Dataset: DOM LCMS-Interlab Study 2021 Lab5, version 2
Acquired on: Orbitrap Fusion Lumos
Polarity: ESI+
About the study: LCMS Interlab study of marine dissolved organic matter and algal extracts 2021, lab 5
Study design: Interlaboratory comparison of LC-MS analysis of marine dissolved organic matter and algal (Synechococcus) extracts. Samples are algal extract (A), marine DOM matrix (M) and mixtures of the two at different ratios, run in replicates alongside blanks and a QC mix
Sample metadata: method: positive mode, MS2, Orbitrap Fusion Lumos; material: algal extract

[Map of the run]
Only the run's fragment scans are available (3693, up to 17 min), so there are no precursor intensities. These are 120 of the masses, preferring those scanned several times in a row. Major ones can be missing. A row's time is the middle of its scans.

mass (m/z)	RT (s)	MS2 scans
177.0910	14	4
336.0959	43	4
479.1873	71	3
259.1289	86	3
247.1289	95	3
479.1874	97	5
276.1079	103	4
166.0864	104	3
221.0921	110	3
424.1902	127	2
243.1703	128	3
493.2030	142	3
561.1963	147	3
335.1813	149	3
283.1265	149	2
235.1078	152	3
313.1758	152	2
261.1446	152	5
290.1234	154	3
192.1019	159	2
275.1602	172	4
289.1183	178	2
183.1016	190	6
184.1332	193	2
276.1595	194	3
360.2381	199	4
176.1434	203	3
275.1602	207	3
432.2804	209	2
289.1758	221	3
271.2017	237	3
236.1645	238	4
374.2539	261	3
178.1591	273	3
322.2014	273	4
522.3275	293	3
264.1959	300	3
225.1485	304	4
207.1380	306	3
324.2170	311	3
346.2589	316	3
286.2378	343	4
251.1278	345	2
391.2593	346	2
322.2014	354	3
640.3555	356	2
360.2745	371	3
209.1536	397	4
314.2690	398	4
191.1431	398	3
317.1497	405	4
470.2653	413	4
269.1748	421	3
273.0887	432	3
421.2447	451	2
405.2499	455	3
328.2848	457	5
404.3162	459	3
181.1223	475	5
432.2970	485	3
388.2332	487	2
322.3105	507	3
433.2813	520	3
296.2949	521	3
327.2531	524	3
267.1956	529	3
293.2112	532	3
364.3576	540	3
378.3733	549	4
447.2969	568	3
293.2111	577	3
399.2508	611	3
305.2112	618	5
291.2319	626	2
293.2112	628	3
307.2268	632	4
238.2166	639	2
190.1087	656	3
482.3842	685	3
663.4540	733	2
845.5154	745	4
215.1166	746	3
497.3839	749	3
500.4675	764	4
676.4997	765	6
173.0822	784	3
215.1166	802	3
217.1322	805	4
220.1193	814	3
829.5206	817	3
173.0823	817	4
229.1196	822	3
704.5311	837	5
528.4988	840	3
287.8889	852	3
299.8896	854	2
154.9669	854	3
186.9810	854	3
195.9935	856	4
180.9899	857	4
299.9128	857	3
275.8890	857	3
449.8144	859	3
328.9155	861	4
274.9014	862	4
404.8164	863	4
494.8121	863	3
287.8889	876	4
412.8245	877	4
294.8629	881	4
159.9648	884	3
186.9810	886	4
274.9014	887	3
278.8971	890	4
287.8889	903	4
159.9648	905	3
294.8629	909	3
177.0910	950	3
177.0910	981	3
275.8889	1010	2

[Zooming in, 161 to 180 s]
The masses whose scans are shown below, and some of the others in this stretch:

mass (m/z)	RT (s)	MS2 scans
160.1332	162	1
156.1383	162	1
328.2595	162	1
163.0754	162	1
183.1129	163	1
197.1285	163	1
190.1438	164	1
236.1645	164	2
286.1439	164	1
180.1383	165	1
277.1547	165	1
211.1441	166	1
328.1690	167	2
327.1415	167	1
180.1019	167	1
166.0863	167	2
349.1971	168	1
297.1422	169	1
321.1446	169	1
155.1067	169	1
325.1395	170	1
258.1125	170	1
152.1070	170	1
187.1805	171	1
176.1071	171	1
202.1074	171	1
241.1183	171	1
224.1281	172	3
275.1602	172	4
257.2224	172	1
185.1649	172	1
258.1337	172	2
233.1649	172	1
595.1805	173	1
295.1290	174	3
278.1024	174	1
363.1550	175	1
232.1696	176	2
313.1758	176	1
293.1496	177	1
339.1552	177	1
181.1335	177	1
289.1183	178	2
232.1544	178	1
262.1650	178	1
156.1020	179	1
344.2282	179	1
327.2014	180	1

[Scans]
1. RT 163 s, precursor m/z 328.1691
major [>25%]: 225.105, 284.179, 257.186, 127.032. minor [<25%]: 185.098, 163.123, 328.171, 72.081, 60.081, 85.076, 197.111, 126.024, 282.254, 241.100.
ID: Mass differences fit CO2 to 284.179. Ranked ion formulas (unconfirmed): C15H26N3O3S+ 0.71. The first would be C15H25N3O3S as [M+H]+. Assuming C15H26N3O3S+: fragment formulas: 284.179 C14H26N3OS+, 257.186 C13H25N2O3+, 241.100 C11H17N2O2S+, 225.105 C11H17N2OS+, 197.111 C10H17N2S+, 163.123 C10H15N2+, 127.032 C5H7N2S+, 85.076 C4H9N2+, 72.081 C4H10N+, 60.081 C3H10N+. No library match.

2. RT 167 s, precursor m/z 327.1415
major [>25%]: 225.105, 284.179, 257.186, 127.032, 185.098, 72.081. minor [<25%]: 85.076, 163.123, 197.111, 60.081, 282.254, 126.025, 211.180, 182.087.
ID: Small ions: 163.123 C10H15N2+, 85.076 C4H9N2+, 72.081 C4H10N+, 60.081 C3H10N+. No confident formula. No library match.

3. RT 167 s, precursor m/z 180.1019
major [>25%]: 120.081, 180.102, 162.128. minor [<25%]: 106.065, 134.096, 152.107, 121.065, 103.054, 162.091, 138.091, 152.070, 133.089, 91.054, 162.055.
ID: Ion formula C10H14NO2+; adduct and structure open. Confidence 1.00.
Fragment ions: 180.102 C10H14NO2+ (precursor); 162.091 C10H12NO+ (loss of H2O); 152.107 C9H14NO+ (loss of CO); 138.091 C8H12NO+ (loss of C2H2O); 134.096 C9H12N+ (loss of CH2O2); 121.065 C8H9O+ (loss of C2H5NO); 120.081 C8H10N+ (loss of C2H4O2); 106.065 C7H8N+ (loss of C3H6O2); 103.054 C8H7+ (loss of C2H7NO2)

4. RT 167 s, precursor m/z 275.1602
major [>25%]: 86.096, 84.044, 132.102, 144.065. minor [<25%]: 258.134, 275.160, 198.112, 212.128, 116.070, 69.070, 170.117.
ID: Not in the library, but it fragments like gamma-Glutamylleucine (CC(C)CC(NC(=O)CCC(N)C(=O)O)C(=O)O) offset by +14.0157 = +CH2. Likely C12H22N2O5, observed as [M+H]+. Reads as one more CH2 (methylated form or homolog).
Fragment ions: 275.160 C12H23N2O5+ (precursor); 258.134 C12H20NO5+ (loss of NH3); 212.128 C11H18NO3+ (loss of CH5NO2); 198.112 C10H16NO3+ (loss of C2H7NO2); 170.117 C9H16NO2+; 144.065 C6H10NO3+; 132.102 C6H14NO2+; 116.070 C5H10NO2+; 86.096 C5H12N+; 84.044 C4H6NO+

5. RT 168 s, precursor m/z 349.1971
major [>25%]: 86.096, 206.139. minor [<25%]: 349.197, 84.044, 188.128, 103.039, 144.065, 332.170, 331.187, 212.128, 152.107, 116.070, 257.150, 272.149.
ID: Likely formula C15H28N2O7 ([M+H]+, ion C15H29N2O7+). Confidence 0.99.
Fragment ions: 349.197 C15H29N2O7+ (precursor); 332.170 C15H26NO7+ (loss of NH3); 212.128 C11H18NO3+; 206.139 C9H20NO4+; 188.128 C9H18NO3+; 144.065 C6H10NO3+; 103.039 C4H7O3+; 86.096 C5H12N+; 84.044 C4H6NO+

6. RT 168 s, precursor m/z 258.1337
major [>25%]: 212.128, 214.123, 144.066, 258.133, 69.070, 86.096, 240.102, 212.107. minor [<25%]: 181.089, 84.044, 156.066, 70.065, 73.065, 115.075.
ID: Comes out with scan 4, and together they fit one molecule, C12H22N2O5, as [M+H]+ there and [M+H-NH3]+ here. So this ion is probably C12H20NO5+.
Fragment ions: 258.133 C12H20NO5+ (precursor); 212.128 C11H18NO3+ (loss of CH2O2); 156.066 C7H10NO3+; 144.066 C6H10NO3+; 115.075 C6H11O2+; 86.096 C5H12N+; 84.044 C4H6NO+; 73.065 C4H9O+; 70.065 C4H8N+; 69.070 C5H9+
Possible structures for C12H19NO5 [M+H]+ (probability): 0.11 CCC(C)C(C(=O)O)N1CC(C(=O)OC)CC1=O; 0.89 none of these

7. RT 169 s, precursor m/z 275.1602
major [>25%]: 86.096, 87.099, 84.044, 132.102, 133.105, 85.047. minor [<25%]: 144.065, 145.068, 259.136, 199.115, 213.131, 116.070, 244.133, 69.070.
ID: Ion formula C12H23N2O5+; adduct and structure open. Another ion of the same compound would help confirm this. Confidence 0.98.
Fragment ions: 144.065 C6H10NO3+; 132.102 C6H14NO2+; 116.070 C5H10NO2+; 86.096 C5H12N+; 84.044 C4H6NO+; 69.070 C5H9+

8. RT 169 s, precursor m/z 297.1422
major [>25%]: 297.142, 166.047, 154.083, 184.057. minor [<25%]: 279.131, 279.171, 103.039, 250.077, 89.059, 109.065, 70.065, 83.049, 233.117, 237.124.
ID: Appears at about the same time as scan 4, and together they fit one molecule, C12H22N2O5, as [M+H]+ there and [M+Na]+ here. So this ion is probably C12H22N2NaO5+.
Fragment ions: 297.142 C12H22N2NaO5+ (precursor); 279.131 C12H20N2NaO4+ (loss of H2O); 237.124 C12H17N2O3+; 184.057 C6H11NNaO4+; 166.047 C6H9NNaO3+; 154.083 C6H13NNaO2+; 109.065 C7H9O+; 103.039 C4H7O3+; 89.059 C4H9O2+; 83.049 C5H7O+; 70.065 C4H8N+

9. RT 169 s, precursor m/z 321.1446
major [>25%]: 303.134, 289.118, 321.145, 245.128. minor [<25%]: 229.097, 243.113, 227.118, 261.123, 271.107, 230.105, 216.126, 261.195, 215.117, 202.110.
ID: Likely formula C16H20N2O5 ([M+H]+, ion C16H21N2O5+). Confidence 0.72.
Fragment ions: 321.145 C16H21N2O5+ (precursor); 303.134 C16H19N2O4+ (loss of H2O); 289.118 C15H17N2O4+ (loss of CH4O); 271.107 C15H15N2O3+; 261.123 C14H17N2O3+ (loss of C2H4O2); 245.128 C14H17N2O2+ (loss of C2H4O3); 243.113 C14H15N2O2+ (loss of C2H6O3); 229.097 C13H13N2O2+ (loss of C3H8O3); 227.118 C14H15N2O+ (loss of C2H6O4); 215.117 C13H15N2O+

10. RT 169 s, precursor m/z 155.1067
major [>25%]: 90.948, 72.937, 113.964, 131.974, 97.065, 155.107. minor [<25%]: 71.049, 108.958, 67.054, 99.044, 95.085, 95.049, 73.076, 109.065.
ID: Likely formula C9H14O2 ([M+H]+, ion C9H15O2+).

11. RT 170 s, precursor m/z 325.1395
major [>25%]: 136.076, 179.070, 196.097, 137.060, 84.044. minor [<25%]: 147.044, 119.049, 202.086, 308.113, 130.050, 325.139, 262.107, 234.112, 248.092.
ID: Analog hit: Glutamyltyrosine | NC(CCC(O)=NC(Cc1ccc(O)cc1)C(=O)O)C(=O)O | [M+H]+ | delta +14.0157 | +CH2. That gives C15H20N2O6 ([M+H]+). Likely change: one more CH2 (methylated form or homolog).
Fragment ions: 325.139 C15H21N2O6+ (precursor); 308.113 C15H18NO6+ (loss of NH3); 262.107 C14H16NO4+ (loss of CH5NO2); 248.092 C13H14NO4+ (loss of C2H7NO2); 202.086 C12H12NO2+; 196.097 C10H14NO3+; 179.070 C10H11O3+; 147.044 C9H7O2+; 137.060 C8H9O2+; 136.076 C8H10NO+; 130.050 C5H8NO3+; 119.049 C8H7O+; 84.044 C4H6NO+

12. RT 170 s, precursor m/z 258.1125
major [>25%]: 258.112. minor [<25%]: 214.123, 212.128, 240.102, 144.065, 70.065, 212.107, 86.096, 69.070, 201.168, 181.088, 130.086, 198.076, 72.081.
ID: Likely formula C15H15NO3 ([M+H]+, ion C15H16NO3+). Confidence 0.81.
Fragment ions: 258.112 C15H16NO3+ (precursor); 240.102 C15H14NO2+ (loss of H2O); 214.123 C14H16NO+ (loss of CO2); 212.107 C14H14NO+ (loss of CH2O2); 181.088 C13H11N+•; 144.065 C6H10NO3+; 72.081 C4H10N+; 70.065 C4H8N+; 69.070 C5H9+

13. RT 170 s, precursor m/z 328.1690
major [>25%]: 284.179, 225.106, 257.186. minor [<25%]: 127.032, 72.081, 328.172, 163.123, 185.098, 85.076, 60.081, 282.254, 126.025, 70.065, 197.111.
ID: Mass differences fit CO2 to 284.179. Ranked ion formulas (unconfirmed): C15H26N3O3S+ 0.70. The first would be C15H25N3O3S as [M+H]+. Assuming C15H26N3O3S+: fragment formulas: 284.179 C14H26N3OS+, 257.186 C13H25N2O3+, 225.106 C11H17N2OS+, 197.111 C10H17N2S+, 163.123 C10H15N2+, 127.032 C5H7N2S+, 85.076 C4H9N2+, 72.081 C4H10N+, 70.065 C4H8N+, 60.081 C3H10N+. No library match.

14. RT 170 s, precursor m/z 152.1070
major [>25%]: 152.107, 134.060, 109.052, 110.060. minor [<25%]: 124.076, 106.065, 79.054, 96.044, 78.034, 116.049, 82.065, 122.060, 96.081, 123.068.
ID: Likely formula C9H13NO ([M+H]+, ion C9H14NO+). Confidence 0.94.
Fragment ions: 152.107 C9H14NO+ (precursor); 124.076 C7H10NO+ (loss of C2H4); 122.060 C7H8NO+ (loss of C2H6); 110.060 C6H8NO+ (loss of C3H6); 109.052 C6H7NO+•; 106.065 C7H8N+ (loss of C2H6O); 96.044 C5H6NO+ (loss of C4H8); 82.065 C5H8N+ (loss of C4H6O); 79.054 C6H7+ (loss of C3H7NO); 78.034 C5H4N+ (loss of C4H10O)

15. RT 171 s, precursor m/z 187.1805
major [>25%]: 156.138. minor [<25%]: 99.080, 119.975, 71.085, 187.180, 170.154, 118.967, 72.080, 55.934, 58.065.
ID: Likely formula C10H22N2O ([M+H]+, ion C10H23N2O+). Confidence 0.96.
Fragment ions: 187.180 C10H23N2O+ (precursor); 170.154 C10H20NO+ (loss of NH3); 156.138 C9H18NO+ (loss of CH5N); 99.080 C6H11O+ (loss of C4H12N2); 72.080 C4H10N+; 71.085 C5H11+

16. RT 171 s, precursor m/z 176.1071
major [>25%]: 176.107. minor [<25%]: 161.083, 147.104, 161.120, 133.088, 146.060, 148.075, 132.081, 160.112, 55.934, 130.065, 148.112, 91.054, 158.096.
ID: Ion formula C11H14NO+; adduct and structure open. Confidence 0.97.
Fragment ions: 176.107 C11H14NO+ (precursor); 161.083 C10H11NO+•; 158.096 C11H12N+ (loss of H2O); 148.112 C10H14N+ (loss of CO); 148.075 C9H10NO+ (loss of C2H4); 147.104 C10H13N+•; 146.060 C9H8NO+ (loss of C2H6); 132.081 C9H10N+ (loss of C2H4O); 130.065 C9H8N+ (loss of C2H6O); 91.054 C7H7+ (loss of C4H7NO)

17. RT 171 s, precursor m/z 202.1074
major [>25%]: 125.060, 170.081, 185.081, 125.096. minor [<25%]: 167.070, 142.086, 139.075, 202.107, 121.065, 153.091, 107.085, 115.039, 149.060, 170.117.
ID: Ion formula C9H16NO4+; adduct and structure open. Confidence 1.00.
Fragment ions: 202.107 C9H16NO4+ (precursor); 185.081 C9H13O4+ (loss of NH3); 170.081 C8H12NO3+ (loss of CH4O); 167.070 C9H11O3+ (loss of H2O + NH3); 149.060 C9H9O2+ (loss of 2 H2O + NH3); 139.075 C8H11O2+ (loss of CH5NO2); 125.096 C8H13O+ (loss of CH3NO3); 125.060 C7H9O2+ (loss of C2H7NO2); 121.065 C8H9O+; 115.039 C5H7O3+ (loss of C4H9NO); 107.085 C8H11+ (loss of CH5NO4)

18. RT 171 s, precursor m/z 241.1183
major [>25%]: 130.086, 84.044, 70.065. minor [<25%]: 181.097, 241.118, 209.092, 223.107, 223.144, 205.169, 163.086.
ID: Level 3: related to the [M+H]+ ion of PyroGlu-Pro, O=C1CCC(C(=O)N2CCCC2C(=O)O)N1, with +CH2 (+14.0157 Da). Ion C11H17N2O4+, neutral C11H16N2O4. The link is tentative.
Fragment ions: 241.118 C11H17N2O4+ (precursor); 223.107 C11H15N2O3+ (loss of H2O); 209.092 C10H13N2O3+ (loss of CH4O); 181.097 C9H13N2O2+ (loss of C2H4O2); 130.086 C6H12NO2+; 84.044 C4H6NO+; 70.065 C4H8N+

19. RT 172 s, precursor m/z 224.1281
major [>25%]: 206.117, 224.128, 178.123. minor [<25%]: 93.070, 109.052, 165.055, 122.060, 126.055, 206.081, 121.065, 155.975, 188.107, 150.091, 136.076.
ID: Ion formula C12H18NO3+; adduct and structure open. Confidence 1.00.
Fragment ions: 224.128 C12H18NO3+ (precursor); 206.117 C12H16NO2+ (loss of H2O); 188.107 C12H14NO+ (loss of 2 H2O); 178.123 C11H16NO+ (loss of CH2O2); 165.055 C9H9O3+ (loss of C3H9N); 150.091 C9H12NO+ (loss of C3H6O2); 136.076 C8H10NO+ (loss of C4H8O2); 126.055 C6H8NO2+ (loss of C6H10O); 122.060 C7H8NO+; 121.065 C8H9O+; 109.052 C6H7NO+•; 93.070 C7H9+

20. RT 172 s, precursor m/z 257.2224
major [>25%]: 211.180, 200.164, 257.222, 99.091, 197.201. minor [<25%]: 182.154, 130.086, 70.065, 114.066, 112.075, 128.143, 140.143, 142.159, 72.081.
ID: Tentative composition C14H29N2O2+. Confidence 0.89.
Fragment ions: 257.222 C14H29N2O2+ (precursor); 211.180 C12H23N2O+ (loss of C2H6O); 200.164 C11H22NO2+ (loss of C3H7N); 197.201 C12H25N2+ (loss of C2H4O2); 182.154 C11H20NO+ (loss of C3H9NO); 142.159 C9H20N+; 140.143 C9H18N+; 130.086 C6H12NO2+; 128.143 C8H18N+; 112.075 C6H10NO+; 99.091 C5H11N2+; 72.081 C4H10N+; 70.065 C4H8N+

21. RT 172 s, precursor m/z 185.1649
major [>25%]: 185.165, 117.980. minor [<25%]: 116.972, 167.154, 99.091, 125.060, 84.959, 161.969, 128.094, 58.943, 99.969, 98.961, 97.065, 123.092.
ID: Mass differences fit H2O to 167.154. Small ions: 167.154 C10H19N2+, 99.091 C5H11N2+, 97.065 C6H9O+. No confident formula. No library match.

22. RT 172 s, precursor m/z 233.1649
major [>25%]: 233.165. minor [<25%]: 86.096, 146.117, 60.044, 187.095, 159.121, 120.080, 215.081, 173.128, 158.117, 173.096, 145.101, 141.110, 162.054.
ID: Tentative composition C14H21N2O+.

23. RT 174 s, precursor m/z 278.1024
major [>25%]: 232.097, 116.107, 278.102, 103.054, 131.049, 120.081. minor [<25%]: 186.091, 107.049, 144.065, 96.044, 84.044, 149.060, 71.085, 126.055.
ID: Ion formula C14H16NO5+; adduct and structure open. Confidence 1.00.
Fragment ions: 278.102 C14H16NO5+ (precursor); 232.097 C13H14NO3+ (loss of CH2O2); 186.091 C12H12NO+ (loss of C2H4O4); 149.060 C9H9O2+; 144.065 C6H10NO3+; 131.049 C9H7O+; 126.055 C6H8NO2+; 120.081 C8H10N+; 107.049 C7H7O+; 103.054 C8H7+; 96.044 C5H6NO+; 84.044 C4H6NO+; 71.085 C5H11+
Possible structures (probability): 0.07 2-[[(1R)-1-carboxy-2-phenylethyl]amino]pentanedioic acid, O=C(O)CCC(NC(Cc1ccccc1)C(=O)O)C(=O)O as [M+H-H2O]+; 0.03 O=C(O)C1CCC(=O)N1C(Cc1ccccc1)C(=O)O as [M+H]+ (in silico); 0.90 none of these

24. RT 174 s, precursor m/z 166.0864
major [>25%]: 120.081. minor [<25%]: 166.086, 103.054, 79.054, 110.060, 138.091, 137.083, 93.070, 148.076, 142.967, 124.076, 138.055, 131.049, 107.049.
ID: Neutral formula C9H11NO2 ([M+H]+); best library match Phenylalanine, SMILES NC(Cc1ccccc1)C(=O)O.
Fragment ions: 166.086 C9H12NO2+ (precursor); 131.049 C9H7O+ (loss of H2O + NH3); 120.081 C8H10N+ (loss of CH2O2); 107.049 C7H7O+ (loss of C2H5NO); 103.054 C8H7+ (loss of CH5NO2); 93.070 C7H9+ (loss of C2H3NO2); 79.054 C6H7+ (loss of C3H5NO2)

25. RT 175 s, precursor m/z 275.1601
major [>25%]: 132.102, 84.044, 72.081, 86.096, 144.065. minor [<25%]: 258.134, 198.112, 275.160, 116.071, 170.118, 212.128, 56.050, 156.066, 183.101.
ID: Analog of gamma-Glutamylleucine (CC(C)CC(NC(=O)CCC(N)C(=O)O)C(=O)O); mass difference +14.0157, +CH2. That gives C12H22N2O5 ([M+H]+). Likely change: one more CH2 (methylated form or homolog). The formula is firmer than the structure.
Fragment ions: 275.160 C12H23N2O5+ (precursor); 258.134 C12H20NO5+ (loss of NH3); 212.128 C11H18NO3+ (loss of CH5NO2); 198.112 C10H16NO3+ (loss of C2H7NO2); 183.101 C10H15O3+ (loss of C2H8N2O2); 170.118 C9H16NO2+; 156.066 C7H10NO3+; 144.065 C6H10NO3+; 132.102 C6H14NO2+; 116.071 C5H10NO2+; 86.096 C5H12N+; 84.044 C4H6NO+; 56.050 C3H6N+

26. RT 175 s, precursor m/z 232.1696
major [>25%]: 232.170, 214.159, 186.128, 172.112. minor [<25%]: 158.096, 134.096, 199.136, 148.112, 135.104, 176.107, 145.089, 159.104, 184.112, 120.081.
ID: Likely formula C15H21NO ([M+H]+, ion C15H22NO+). Confidence 0.90.
Fragment ions: 232.170 C15H22NO+ (precursor); 214.159 C15H20N+ (loss of H2O); 186.128 C13H16N+ (loss of C2H6O); 184.112 C13H14N+; 176.107 C11H14NO+ (loss of C4H8); 172.112 C12H14N+ (loss of C3H8O); 158.096 C11H12N+ (loss of C4H10O); 148.112 C10H14N+ (loss of C5H8O); 134.096 C9H12N+ (loss of C6H10O); 120.081 C8H10N+

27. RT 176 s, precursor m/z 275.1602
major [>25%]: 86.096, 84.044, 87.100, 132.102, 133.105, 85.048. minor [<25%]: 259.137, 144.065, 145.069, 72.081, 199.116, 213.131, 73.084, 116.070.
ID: Likely formula C12H22N2O5 ([M+H]+, ion C12H23N2O5+). Confidence 0.93. Likely class: Carboxylic acids and derivatives. A better scan would help confirm this.
Fragment ions: 144.065 C6H10NO3+; 132.102 C6H14NO2+; 116.070 C5H10NO2+; 86.096 C5H12N+; 84.044 C4H6NO+; 72.081 C4H10N+
Possible structures for C12H22N2O5 [M+H]+ (probability): 0.13 COC(=O)C(N)CCC(=O)NC(C(=O)OC)C(C)C (in silico); 0.87 none of these

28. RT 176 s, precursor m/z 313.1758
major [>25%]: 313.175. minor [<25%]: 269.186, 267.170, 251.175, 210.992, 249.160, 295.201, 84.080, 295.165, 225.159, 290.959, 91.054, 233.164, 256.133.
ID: Ion formula C15H25N2O5+; adduct and structure open. Confidence 0.99.
Fragment ions: 313.175 C15H25N2O5+ (precursor); 295.165 C15H23N2O4+ (loss of H2O); 269.186 C14H25N2O3+ (loss of CO2); 267.170 C14H23N2O3+ (loss of CH2O2); 251.175 C14H23N2O2+ (loss of CH2O3); 249.160 C14H21N2O2+ (loss of CH2O2 + H2O); 233.164 C14H21N2O+ (loss of CH4O4); 225.159 C12H21N2O2+ (loss of C3H4O3); 91.054 C7H7+; 84.080 C5H10N+

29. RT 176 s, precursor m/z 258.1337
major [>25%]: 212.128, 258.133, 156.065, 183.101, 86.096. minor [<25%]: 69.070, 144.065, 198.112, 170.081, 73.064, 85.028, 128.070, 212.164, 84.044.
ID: Comes out with scan 4, and together they fit one molecule, C12H22N2O5, as [M+H]+ there and [M+H-NH3]+ here. So this ion is probably C12H20NO5+.
Fragment ions: 258.133 C12H20NO5+ (precursor); 212.128 C11H18NO3+ (loss of CH2O2); 198.112 C10H16NO3+ (loss of C2H4O2); 183.101 C10H15O3+ (loss of C2H5NO2); 170.081 C8H12NO3+ (loss of C4H8O2); 156.065 C7H10NO3+; 144.065 C6H10NO3+; 128.070 C6H10NO2+; 86.096 C5H12N+; 85.028 C4H5O2+; 84.044 C4H6NO+; 73.064 C4H9O+; 69.070 C5H9+

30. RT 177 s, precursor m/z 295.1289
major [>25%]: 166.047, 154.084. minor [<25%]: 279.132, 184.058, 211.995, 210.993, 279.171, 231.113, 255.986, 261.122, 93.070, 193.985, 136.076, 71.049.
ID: Ion formula C14H19N2O5+; adduct and structure open. Another ion of the same compound would help confirm this. Some main peaks are unassigned, so the spectrum may be mixed.

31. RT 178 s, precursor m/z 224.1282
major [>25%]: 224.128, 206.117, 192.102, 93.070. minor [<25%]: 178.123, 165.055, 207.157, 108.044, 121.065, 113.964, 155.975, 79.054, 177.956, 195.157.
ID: Ion formula C12H18NO3+; adduct and structure open. Confidence 1.00.
Fragment ions: 224.128 C12H18NO3+ (precursor); 206.117 C12H16NO2+ (loss of H2O); 192.102 C11H14NO2+ (loss of CH4O); 178.123 C11H16NO+ (loss of CH2O2); 165.055 C9H9O3+ (loss of C3H9N); 121.065 C8H9O+; 108.044 C6H6NO+; 93.070 C7H9+; 79.054 C6H7+

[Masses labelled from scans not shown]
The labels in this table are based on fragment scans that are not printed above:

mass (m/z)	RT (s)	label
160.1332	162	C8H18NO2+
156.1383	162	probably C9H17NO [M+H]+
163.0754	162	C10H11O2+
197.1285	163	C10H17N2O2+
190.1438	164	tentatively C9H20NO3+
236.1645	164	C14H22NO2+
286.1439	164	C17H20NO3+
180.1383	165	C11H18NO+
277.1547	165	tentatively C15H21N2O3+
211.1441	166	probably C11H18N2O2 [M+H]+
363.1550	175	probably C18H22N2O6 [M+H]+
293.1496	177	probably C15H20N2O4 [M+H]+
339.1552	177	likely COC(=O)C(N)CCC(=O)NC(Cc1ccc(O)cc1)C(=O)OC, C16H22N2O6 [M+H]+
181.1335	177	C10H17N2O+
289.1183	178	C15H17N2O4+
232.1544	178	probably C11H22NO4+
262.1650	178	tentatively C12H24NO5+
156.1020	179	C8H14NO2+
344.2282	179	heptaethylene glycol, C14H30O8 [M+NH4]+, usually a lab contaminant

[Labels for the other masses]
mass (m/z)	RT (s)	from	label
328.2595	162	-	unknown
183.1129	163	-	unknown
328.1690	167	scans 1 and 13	unknown
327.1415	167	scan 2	unknown
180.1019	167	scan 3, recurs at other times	C10H14NO2+ (perhaps background, or a peak's tail)
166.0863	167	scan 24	putatively Phenylalanine, C9H11NO2 [M+H]+
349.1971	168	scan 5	probably C15H28N2O7 [M+H]+
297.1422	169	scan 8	probably C12H22N2O5 [M+Na]+
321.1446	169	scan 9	probably C16H20N2O5 [M+H]+
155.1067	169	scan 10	probably C9H14O2 [M+H]+
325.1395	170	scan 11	probably C15H20N2O6 [M+H]+
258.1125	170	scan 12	probably C15H15NO3 [M+H]+
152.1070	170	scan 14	probably C9H13NO [M+H]+
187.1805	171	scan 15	probably C10H22N2O [M+H]+
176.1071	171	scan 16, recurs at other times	C11H14NO+ (perhaps background, or a peak's tail)
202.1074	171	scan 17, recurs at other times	C9H16NO4+ (perhaps background, or a peak's tail)
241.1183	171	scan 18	probably C11H16N2O4 [M+H]+
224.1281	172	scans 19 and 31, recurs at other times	C12H18NO3+ (perhaps background, or a peak's tail)
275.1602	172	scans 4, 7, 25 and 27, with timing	probably [M+NH4]+ of the molecule that gives 258.1337 (C12H19NO5)
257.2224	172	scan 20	tentatively C14H29N2O2+
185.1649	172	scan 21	unknown
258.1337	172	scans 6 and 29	probably C12H19NO5 [M+H]+
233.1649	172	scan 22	tentatively C14H21N2O+
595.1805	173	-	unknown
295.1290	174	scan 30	probably C14H19N2O5+ (the spectrum may be mixed)
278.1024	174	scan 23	C14H16NO5+
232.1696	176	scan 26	probably C15H21NO [M+H]+
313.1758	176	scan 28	C15H25N2O5+
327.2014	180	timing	probably [M+H]+ of the molecule that gives 344.2282 (heptaethylene glycol), usually a lab contaminant

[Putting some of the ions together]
- At 172 s, 2 masses probably come from one molecule, C12H19NO5: 258.1337 [M+H]+ and 275.1602 [M+NH4]+.
- At 179 s, 2 masses probably come from one molecule, heptaethylene glycol (C14H30O8), usually a lab contaminant: 344.2282 [M+NH4]+ and 327.2014 [M+H]+.